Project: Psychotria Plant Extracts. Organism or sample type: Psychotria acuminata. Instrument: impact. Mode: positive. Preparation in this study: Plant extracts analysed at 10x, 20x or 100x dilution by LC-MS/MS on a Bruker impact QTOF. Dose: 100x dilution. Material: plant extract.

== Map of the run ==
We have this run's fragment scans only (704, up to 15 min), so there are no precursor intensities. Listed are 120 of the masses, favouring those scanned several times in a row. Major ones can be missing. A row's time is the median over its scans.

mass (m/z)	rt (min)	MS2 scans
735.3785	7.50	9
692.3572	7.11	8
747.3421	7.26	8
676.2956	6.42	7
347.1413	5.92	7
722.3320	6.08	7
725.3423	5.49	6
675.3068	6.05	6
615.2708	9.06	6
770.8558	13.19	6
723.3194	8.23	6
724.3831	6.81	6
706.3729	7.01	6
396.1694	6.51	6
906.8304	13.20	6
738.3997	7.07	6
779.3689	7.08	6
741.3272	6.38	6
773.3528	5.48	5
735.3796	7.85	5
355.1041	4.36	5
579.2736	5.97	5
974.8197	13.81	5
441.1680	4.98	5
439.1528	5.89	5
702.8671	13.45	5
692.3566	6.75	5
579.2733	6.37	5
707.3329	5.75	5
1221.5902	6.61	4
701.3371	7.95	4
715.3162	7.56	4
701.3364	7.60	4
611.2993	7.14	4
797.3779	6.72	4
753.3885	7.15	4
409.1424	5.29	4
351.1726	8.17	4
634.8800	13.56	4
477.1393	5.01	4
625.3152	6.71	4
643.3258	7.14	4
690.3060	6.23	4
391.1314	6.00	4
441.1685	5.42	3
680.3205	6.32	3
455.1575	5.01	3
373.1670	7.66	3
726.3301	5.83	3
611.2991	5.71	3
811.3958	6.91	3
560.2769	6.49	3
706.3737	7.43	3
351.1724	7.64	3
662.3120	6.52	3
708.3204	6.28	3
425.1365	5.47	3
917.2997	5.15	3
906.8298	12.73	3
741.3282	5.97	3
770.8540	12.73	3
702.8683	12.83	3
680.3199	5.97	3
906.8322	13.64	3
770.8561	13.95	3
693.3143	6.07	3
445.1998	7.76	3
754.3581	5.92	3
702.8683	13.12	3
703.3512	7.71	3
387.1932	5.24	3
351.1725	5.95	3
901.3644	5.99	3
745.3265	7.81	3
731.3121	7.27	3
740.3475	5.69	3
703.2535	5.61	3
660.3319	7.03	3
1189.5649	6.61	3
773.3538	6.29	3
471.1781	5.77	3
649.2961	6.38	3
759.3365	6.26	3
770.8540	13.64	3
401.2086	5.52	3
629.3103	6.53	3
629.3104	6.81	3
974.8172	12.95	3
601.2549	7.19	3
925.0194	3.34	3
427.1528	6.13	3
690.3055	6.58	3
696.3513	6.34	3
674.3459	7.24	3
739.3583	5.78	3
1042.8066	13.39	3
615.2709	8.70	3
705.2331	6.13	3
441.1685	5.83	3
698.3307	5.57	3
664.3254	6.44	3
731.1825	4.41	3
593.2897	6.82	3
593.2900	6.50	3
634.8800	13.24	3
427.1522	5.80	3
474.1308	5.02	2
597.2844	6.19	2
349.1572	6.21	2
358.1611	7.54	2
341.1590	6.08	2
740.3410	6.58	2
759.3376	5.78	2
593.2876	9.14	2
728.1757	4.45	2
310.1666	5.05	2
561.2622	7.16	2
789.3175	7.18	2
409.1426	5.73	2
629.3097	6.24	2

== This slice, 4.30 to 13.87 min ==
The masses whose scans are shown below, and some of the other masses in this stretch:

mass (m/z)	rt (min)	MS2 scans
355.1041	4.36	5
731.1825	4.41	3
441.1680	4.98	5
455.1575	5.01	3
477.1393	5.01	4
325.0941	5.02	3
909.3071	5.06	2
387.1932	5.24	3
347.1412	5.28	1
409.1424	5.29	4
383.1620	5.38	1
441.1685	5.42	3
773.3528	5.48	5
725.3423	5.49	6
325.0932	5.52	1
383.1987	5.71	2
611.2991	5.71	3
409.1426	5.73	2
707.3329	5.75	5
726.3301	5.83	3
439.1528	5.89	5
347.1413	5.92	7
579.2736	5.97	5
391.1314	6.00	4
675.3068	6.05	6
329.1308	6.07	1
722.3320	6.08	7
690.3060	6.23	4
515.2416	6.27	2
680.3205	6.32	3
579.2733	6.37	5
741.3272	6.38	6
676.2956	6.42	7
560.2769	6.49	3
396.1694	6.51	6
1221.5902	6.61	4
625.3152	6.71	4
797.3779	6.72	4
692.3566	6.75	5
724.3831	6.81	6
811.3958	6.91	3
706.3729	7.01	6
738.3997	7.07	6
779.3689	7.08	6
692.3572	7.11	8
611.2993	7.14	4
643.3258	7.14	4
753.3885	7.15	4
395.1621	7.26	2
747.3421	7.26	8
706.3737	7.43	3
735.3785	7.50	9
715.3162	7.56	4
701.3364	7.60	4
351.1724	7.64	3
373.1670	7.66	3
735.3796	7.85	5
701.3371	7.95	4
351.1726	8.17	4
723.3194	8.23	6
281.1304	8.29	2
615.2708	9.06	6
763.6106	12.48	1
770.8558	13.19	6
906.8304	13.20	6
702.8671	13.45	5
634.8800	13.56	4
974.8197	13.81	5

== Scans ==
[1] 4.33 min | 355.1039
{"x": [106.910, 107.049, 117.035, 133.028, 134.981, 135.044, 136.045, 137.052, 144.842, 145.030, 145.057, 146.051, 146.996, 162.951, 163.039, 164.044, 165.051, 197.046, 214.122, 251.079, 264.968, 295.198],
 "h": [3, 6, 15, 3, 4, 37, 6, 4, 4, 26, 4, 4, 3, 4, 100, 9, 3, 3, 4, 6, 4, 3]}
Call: Ion C16H19O9+, likely [M+H]+ of C16H18O9; structure open. (p = 0.94).
Annotated peaks:
- 107.049: C7H7O+
- 135.044: C8H7O2+
- 163.039: C9H7O3+

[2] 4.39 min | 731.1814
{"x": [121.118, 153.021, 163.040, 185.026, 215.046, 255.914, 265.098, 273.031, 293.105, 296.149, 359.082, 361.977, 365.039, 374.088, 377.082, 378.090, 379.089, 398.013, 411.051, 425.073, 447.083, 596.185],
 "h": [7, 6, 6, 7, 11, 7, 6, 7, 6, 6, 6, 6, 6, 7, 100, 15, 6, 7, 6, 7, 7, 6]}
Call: Elutes with scan 1, and the two masses fit one molecule, C16H18O9, as [M+H]+ there and [2M+Na]+ here. The ion is then C32H36NaO18+.
Annotated peaks:
- 163.040: C9H7O3+
- 215.046: C14H8NaO+
- 377.082: C25H13O4+
- 378.090: C25H14O4+•

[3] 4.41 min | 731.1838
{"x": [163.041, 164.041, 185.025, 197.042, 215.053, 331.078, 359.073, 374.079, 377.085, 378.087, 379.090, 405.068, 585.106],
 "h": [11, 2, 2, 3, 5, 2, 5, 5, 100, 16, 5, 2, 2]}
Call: Comes out with scan 1, and the two masses fit one molecule, C16H18O9, as [M+H]+ there and [2M+Na]+ here. The ion is then C32H36NaO18+.
Annotated peaks:
- 215.053: C7H12NaO6+
- 359.073: C16H16NaO8+

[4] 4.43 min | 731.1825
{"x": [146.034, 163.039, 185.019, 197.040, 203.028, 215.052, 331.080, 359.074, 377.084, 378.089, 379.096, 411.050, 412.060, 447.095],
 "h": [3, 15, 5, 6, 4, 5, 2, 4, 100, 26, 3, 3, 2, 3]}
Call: Appears at about the same time as scan 1, and the two masses fit one molecule, C16H18O9, as [M+H]+ there and [2M+Na]+ here. So this ion is probably C32H36NaO18+.
Annotated peaks:
- 163.039: C9H7O3+
- 215.052: C7H12NaO6+
- 377.084: C16H18NaO9+

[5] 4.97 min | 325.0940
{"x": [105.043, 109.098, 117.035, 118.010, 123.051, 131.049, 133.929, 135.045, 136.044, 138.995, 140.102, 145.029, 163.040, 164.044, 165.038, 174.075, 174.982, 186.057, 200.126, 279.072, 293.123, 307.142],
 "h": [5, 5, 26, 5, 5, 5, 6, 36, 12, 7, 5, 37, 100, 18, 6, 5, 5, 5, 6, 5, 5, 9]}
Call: Tentative composition C15H17O8+. (p = 0.55).
Annotated peaks:
- 131.049: C9H7O+
- 145.029: C9H5O2+
- 163.040: C9H7O3+

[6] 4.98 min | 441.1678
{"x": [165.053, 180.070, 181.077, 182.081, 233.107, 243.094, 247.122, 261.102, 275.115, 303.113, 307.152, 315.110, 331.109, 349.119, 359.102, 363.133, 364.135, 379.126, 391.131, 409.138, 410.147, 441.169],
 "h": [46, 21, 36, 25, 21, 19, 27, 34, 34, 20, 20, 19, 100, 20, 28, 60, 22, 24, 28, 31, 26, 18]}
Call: Reads as calcium adduct ion (CaC17H29N4O7+). (p = 0.53)

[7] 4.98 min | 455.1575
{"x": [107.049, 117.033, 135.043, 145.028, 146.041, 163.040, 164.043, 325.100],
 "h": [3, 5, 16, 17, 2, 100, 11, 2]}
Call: Composition C21H27O11+; not identified further. (p = 0.99).
Annotated peaks:
- 117.033: C8H5O+
- 135.043: C8H7O2+
- 145.028: C9H5O2+
- 163.040: C9H7O3+

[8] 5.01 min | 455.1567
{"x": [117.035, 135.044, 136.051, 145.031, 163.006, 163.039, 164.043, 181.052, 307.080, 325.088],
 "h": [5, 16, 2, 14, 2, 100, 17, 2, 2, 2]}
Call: Composition C21H27O11+; not identified further. (p = 0.99).
Annotated peaks:
- 135.044: C8H7O2+
- 163.039: C9H7O3+

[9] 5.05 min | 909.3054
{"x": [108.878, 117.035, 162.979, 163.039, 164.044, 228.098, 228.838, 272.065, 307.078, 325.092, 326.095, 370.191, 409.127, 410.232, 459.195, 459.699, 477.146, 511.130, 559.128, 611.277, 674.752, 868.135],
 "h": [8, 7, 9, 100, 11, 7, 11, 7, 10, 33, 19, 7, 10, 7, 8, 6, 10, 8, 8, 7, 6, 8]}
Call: Tentative composition C42H53O22+. This ion alone may not settle the call. (p = 0.83).
Annotated peaks:
- 163.039: C9H7O3+
- 325.092: C15H17O8+
- 326.095: C22H14O3+•
- 409.127: C23H21O7+
- 459.195: C32H27O3+
- 477.146: C16H29O16+
- 511.130: C19H27O16+
- 559.128: C23H27O16+

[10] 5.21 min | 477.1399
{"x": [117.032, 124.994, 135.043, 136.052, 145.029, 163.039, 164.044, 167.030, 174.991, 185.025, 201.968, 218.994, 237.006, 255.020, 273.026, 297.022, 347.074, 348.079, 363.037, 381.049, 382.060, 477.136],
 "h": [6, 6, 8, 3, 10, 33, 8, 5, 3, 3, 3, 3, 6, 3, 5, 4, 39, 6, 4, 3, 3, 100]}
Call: Composition C21H26NaO11+; not identified further. This ion alone may not settle the call. (p = 0.95).
Annotated peaks:
- 135.043: C8H7O2+
- 145.029: C9H5O2+
- 163.039: C9H7O3+
- 297.022: C10H10NaO9+
- 347.074: C15H16NaO8+
- 477.136: C21H26NaO11+ (precursor)

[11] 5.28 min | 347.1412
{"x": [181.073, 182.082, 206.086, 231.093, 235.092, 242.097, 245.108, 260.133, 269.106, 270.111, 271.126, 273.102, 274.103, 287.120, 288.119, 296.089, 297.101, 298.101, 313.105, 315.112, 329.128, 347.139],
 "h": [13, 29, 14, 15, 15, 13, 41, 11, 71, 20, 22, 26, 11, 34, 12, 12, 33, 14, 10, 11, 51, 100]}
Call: Tentative composition C21H19N2O3+.

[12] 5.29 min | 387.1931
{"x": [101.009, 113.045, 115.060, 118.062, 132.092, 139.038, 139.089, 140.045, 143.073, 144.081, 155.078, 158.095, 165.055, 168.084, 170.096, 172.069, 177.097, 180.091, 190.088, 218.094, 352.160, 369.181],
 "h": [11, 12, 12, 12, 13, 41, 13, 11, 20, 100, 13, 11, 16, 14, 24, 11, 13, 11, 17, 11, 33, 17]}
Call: Tentative composition C21H27N2O5+.

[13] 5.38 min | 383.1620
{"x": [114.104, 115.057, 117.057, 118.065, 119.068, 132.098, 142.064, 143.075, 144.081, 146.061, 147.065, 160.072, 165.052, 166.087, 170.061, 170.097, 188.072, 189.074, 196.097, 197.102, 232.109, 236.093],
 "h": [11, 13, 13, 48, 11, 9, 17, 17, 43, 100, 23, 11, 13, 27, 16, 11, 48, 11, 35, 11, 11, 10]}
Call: Tentative composition C21H23N2O5+. This scan alone may not settle the call. (p = 0.71).
Chance of each structure for C21H22N2O5 [M+H]+:
- CC1OC=C(C(=O)O)C2CC3c4[nH]c5ccccc5c4CC(C(=O)O)N3CC12: 13%
- other: 87%
Annotated peaks:
- 117.057: C8H7N+•
- 118.065: C8H8N+
- 142.064: C10H8N+
- 144.081: C10H10N+
- 146.061: C9H8NO+
- 166.087: C9H12NO2+
- 170.061: C11H8NO+
- 170.097: C12H12N+
- 196.097: C10H14NO3+
- 232.109: C14H16O3+•

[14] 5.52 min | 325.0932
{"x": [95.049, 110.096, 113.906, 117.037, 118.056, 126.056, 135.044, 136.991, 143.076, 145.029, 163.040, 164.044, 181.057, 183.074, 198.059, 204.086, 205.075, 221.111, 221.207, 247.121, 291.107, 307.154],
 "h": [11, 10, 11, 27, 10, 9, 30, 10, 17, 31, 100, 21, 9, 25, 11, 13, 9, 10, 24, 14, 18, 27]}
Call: Tentative composition C15H17O8+. Some main peaks are unassigned, so the spectrum may be mixed.

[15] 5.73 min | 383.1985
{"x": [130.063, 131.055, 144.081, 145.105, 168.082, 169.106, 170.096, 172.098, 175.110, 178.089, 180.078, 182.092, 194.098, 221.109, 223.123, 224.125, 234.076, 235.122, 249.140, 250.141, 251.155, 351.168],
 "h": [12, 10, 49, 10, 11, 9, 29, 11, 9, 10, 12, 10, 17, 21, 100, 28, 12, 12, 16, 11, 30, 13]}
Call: Tentative composition C22H27N2O4+. (p = 0.55).
Chance of each structure for C22H26N2O4 [M+H]+:
- CC=C1C[N+]2([O-])CCc3c([nH]c4ccccc34)C2CC1C(=COC)C(=O)OC: 14%
- C=CC1C[N+]2([O-])CCc3c([nH]c4ccccc34)C2CC1C(=COC)C(=O)OC: 6%
- other: 80%
Annotated peaks:
- 144.081: C10H10N+
- 170.096: C12H12N+
- 180.078: C10H12O3+•
- 223.123: C15H15N2+
- 234.076: C12H12NO4+
- 235.122: C16H15N2+
- 251.155: C17H19N2+

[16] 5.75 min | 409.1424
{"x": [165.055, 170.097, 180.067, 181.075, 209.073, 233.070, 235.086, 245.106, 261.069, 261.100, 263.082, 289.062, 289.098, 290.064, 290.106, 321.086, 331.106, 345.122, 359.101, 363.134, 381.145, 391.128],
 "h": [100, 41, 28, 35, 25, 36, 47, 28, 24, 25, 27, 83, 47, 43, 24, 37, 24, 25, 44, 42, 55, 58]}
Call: Reads as metal adduct ion. (p = 0.59)

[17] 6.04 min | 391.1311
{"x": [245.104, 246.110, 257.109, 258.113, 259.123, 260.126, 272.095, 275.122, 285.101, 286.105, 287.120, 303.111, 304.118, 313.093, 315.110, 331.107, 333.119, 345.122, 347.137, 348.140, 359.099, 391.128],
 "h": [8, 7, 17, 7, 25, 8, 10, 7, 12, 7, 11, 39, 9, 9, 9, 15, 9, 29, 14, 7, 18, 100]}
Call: Ion C22H19N2O5+, likely [M+H]+ of C22H18N2O5; structure open.

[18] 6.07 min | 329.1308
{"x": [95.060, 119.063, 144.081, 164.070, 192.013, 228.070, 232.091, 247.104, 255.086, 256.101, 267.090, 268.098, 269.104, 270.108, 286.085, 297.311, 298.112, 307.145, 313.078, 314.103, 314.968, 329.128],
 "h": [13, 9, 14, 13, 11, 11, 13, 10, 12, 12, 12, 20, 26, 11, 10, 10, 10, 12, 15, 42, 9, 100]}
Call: Composition C21H17N2O2+; not identified further. This ion alone may not settle the call.

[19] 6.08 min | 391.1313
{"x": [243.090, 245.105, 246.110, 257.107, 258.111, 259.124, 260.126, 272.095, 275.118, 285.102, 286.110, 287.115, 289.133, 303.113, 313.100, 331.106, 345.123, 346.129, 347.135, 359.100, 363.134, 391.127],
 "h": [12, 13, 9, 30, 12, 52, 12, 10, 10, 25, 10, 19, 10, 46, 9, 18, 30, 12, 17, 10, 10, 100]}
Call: Ion C22H19N2O5+, likely [M+H]+ of C22H18N2O5; structure open. (p = 0.95).
Annotated peaks:
- 245.105: C14H15NO3+•
- 257.107: C18H13N2+
- 259.124: C18H15N2+
- 272.095: C18H12N2O+•
- 275.118: C18H15N2O+
- 285.102: C19H13N2O+
- 286.110: C19H14N2O+•
- 289.133: C19H17N2O+
- 303.113: C19H15N2O2+
- 345.123: C21H17N2O3+
- 363.134: C21H19N2O4+
- 391.127: C22H19N2O5+ (precursor)

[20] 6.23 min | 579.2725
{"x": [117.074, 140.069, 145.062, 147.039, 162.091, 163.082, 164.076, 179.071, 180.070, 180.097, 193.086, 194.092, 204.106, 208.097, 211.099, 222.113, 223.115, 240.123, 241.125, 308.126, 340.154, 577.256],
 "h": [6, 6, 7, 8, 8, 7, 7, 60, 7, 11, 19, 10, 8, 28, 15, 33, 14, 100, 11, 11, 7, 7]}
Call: Tentative composition C32H39N2O8+. (p = 0.56).
Annotated peaks:
- 162.091: C10H12NO+
- 193.086: C11H13O3+
- 208.097: C11H14NO3+
- 211.099: C14H13NO+•
- 222.113: C12H16NO3+
- 240.123: C12H18NO4+
- 308.126: C16H20O6+•
- 340.154: C20H22NO4+

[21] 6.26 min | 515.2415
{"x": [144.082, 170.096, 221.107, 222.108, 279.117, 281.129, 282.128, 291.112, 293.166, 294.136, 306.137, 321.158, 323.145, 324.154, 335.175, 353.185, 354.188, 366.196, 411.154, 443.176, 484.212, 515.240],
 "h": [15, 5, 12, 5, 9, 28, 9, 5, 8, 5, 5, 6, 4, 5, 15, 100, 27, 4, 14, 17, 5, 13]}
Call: Ion C27H35N2O8+, likely [M+H]+ of C27H34N2O8; structure open. (p = 0.91).
Chance of each structure for C27H34N2O8 [M+H]+:
- C=CC(CO)C1CC2c3c(c4ccccc4n3C3OC(CO)C(O)C(O)C3O)CCN2C=C1C(=O)OC: 12%
- other: 88%
Annotated peaks:
- 144.082: C10H10N+
- 170.096: C12H12N+
- 221.107: C15H13N2+
- 279.117: C22H15+
- 281.129: C17H17N2O2+
- 282.128: C21H16N+
- 293.166: C19H21N2O+
- 323.145: C12H23N2O8+
- 335.175: C21H23N2O2+
- 353.185: C21H25N2O3+
- 411.154: C22H23N2O6+
- 515.240: C27H35N2O8+ (precursor)

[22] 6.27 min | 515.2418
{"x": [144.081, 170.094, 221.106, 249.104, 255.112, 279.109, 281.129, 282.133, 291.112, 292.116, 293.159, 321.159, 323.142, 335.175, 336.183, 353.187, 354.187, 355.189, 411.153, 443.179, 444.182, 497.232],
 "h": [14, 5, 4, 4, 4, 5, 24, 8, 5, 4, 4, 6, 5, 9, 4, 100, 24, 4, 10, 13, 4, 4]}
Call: Ion C27H35N2O8+, likely [M+H]+ of C27H34N2O8; structure open. (p = 0.91).
Chance of each structure for C27H34N2O8 [M+H]+:
- C=CC(CO)C1CC2c3c(c4ccccc4n3C3OC(CO)C(O)C(O)C3O)CCN2C=C1C(=O)OC: 12%
- other: 88%
Annotated peaks:
- 144.081: C10H10N+
- 281.129: C17H17N2O2+
- 291.112: C18H15N2O2+
- 321.159: C20H21N2O2+
- 323.142: C24H19O+
- 335.175: C21H23N2O2+
- 353.187: C21H25N2O3+

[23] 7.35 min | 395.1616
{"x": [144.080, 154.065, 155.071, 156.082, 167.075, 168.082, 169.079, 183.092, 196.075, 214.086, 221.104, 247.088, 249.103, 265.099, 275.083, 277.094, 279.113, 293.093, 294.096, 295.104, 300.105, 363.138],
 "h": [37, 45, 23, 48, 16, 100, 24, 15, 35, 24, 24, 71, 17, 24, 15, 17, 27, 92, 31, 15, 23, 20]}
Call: Reads as calcium adduct ion (CaC15H32N2O5Cl+). (p = 0.60)

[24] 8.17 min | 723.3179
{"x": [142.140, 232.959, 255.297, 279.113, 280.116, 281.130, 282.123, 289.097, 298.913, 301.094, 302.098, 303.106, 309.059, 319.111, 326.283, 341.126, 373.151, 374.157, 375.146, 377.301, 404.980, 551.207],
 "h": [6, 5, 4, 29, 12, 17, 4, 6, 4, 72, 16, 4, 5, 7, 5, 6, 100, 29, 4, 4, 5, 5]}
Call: Ion C42H44N4NaO6+, likely [2M+Na]+ of C21H22N2O3; structure open. This ion alone may not settle the call. (p = 0.79).
Annotated peaks:
- 279.113: C17H15N2O2+
- 289.097: C18H13N2O2+
- 301.094: C17H14N2NaO2+
- 303.106: C12H16N4NaO4+
- 309.059: C13H10N4NaO4+
- 319.111: C24H15O+
- 341.126: C20H18N2NaO2+
- 551.207: C35H27N4O3+

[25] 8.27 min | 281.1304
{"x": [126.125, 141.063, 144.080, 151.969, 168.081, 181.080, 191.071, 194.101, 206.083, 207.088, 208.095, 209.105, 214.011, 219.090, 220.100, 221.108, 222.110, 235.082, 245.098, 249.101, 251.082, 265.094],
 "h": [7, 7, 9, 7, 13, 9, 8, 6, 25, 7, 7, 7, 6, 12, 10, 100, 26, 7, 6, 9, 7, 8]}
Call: Tentative composition C17H17N2O2+. (p = 0.57).
Chance of each structure for C17H16N2O2 [M+H]+:
- COC(=O)C(C)c1ccc(-c2cn3ccccc3n2)cc1 (in silico): 11%
- other: 89%
Annotated peaks:
- 168.081: C12H10N+
- 206.083: C14H10N2+•
- 221.108: C15H13N2+
- 249.101: C16H13N2O+
- 251.082: C15H11N2O2+

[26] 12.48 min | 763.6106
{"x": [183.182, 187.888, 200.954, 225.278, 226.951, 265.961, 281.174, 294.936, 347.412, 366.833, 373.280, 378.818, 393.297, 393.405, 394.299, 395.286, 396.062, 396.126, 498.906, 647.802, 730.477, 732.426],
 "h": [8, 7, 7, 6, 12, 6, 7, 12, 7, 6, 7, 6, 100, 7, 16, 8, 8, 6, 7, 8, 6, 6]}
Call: Ion C44H84NaO8+, likely [2M+Na]+ of C22H42O4; structure open. This ion alone may not settle the call. (p = 0.86).
Annotated peaks:
- 281.174: C16H25O4+
- 393.297: C22H42NaO4+

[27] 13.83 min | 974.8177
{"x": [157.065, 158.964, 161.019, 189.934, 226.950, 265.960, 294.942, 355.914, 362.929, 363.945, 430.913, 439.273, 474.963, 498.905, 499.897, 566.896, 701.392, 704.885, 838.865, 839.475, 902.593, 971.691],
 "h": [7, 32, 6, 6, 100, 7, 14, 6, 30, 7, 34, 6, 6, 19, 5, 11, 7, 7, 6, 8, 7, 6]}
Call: Tentative composition C63H108NO6+. Some main peaks are unassigned, so the spectrum may be mixed.

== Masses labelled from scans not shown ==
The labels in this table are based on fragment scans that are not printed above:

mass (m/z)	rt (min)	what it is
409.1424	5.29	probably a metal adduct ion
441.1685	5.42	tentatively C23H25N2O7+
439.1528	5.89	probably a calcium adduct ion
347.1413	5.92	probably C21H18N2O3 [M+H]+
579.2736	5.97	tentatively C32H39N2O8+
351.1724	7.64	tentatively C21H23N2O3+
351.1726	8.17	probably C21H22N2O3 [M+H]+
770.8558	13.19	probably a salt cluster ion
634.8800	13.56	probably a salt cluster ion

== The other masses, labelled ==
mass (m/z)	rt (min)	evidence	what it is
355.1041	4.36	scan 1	probably C16H18O9 [M+H]+
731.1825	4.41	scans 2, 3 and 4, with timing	probably [2M+Na]+ of the molecule that gives 355.1041 (C16H18O9)
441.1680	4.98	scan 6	probably a calcium adduct ion
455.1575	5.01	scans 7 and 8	C21H27O11+
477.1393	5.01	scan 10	probably C21H26NaO11+
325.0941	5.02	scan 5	tentatively C15H17O8+
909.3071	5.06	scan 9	tentatively C42H53O22+
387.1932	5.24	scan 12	tentatively C21H27N2O5+
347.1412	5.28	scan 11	tentatively C21H19N2O3+
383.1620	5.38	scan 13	tentatively C21H23N2O5+
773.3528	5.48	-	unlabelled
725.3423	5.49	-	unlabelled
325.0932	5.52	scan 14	tentatively C15H17O8+ (the spectrum may be mixed)
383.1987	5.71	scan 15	tentatively C22H27N2O4+
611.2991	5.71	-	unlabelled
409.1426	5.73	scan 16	probably a metal adduct ion
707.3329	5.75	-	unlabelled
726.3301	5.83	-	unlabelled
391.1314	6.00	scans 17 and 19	probably C22H18N2O5 [M+H]+
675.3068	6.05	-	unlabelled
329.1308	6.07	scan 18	probably C21H17N2O2+
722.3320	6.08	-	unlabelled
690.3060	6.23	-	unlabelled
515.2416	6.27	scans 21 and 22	probably C27H34N2O8 [M+H]+
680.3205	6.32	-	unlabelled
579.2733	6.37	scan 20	tentatively C32H39N2O8+
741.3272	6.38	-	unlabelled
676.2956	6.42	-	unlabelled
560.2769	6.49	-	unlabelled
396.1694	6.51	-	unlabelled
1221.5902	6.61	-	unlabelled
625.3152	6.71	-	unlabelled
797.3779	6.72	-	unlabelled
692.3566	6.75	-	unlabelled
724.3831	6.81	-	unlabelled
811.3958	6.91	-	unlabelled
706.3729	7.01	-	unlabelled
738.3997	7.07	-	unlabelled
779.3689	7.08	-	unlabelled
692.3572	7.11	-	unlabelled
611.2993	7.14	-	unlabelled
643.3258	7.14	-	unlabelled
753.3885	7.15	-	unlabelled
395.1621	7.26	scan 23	probably a calcium adduct ion
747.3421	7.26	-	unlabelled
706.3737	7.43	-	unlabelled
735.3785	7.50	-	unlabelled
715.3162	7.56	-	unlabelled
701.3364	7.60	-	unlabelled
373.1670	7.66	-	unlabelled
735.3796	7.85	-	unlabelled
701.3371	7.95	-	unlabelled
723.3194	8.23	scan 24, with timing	probably [2M+Na]+ of the molecule that gives 351.1726 (C21H22N2O3)
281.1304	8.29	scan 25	tentatively C17H17N2O2+
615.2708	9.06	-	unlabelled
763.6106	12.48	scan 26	probably C22H42O4 [2M+Na]+
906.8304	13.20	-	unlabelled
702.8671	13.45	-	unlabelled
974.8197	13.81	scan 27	tentatively C63H108NO6+ (the spectrum may be mixed)

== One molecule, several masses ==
- At 4.36 min, 2 masses probably come from one molecule, C16H18O9: 355.1041 [M+H]+ and 731.1825 [2M+Na]+.
- At 8.17 min, 2 masses probably come from one molecule, C21H22N2O3: 351.1726 [M+H]+ and 723.3194 [2M+Na]+.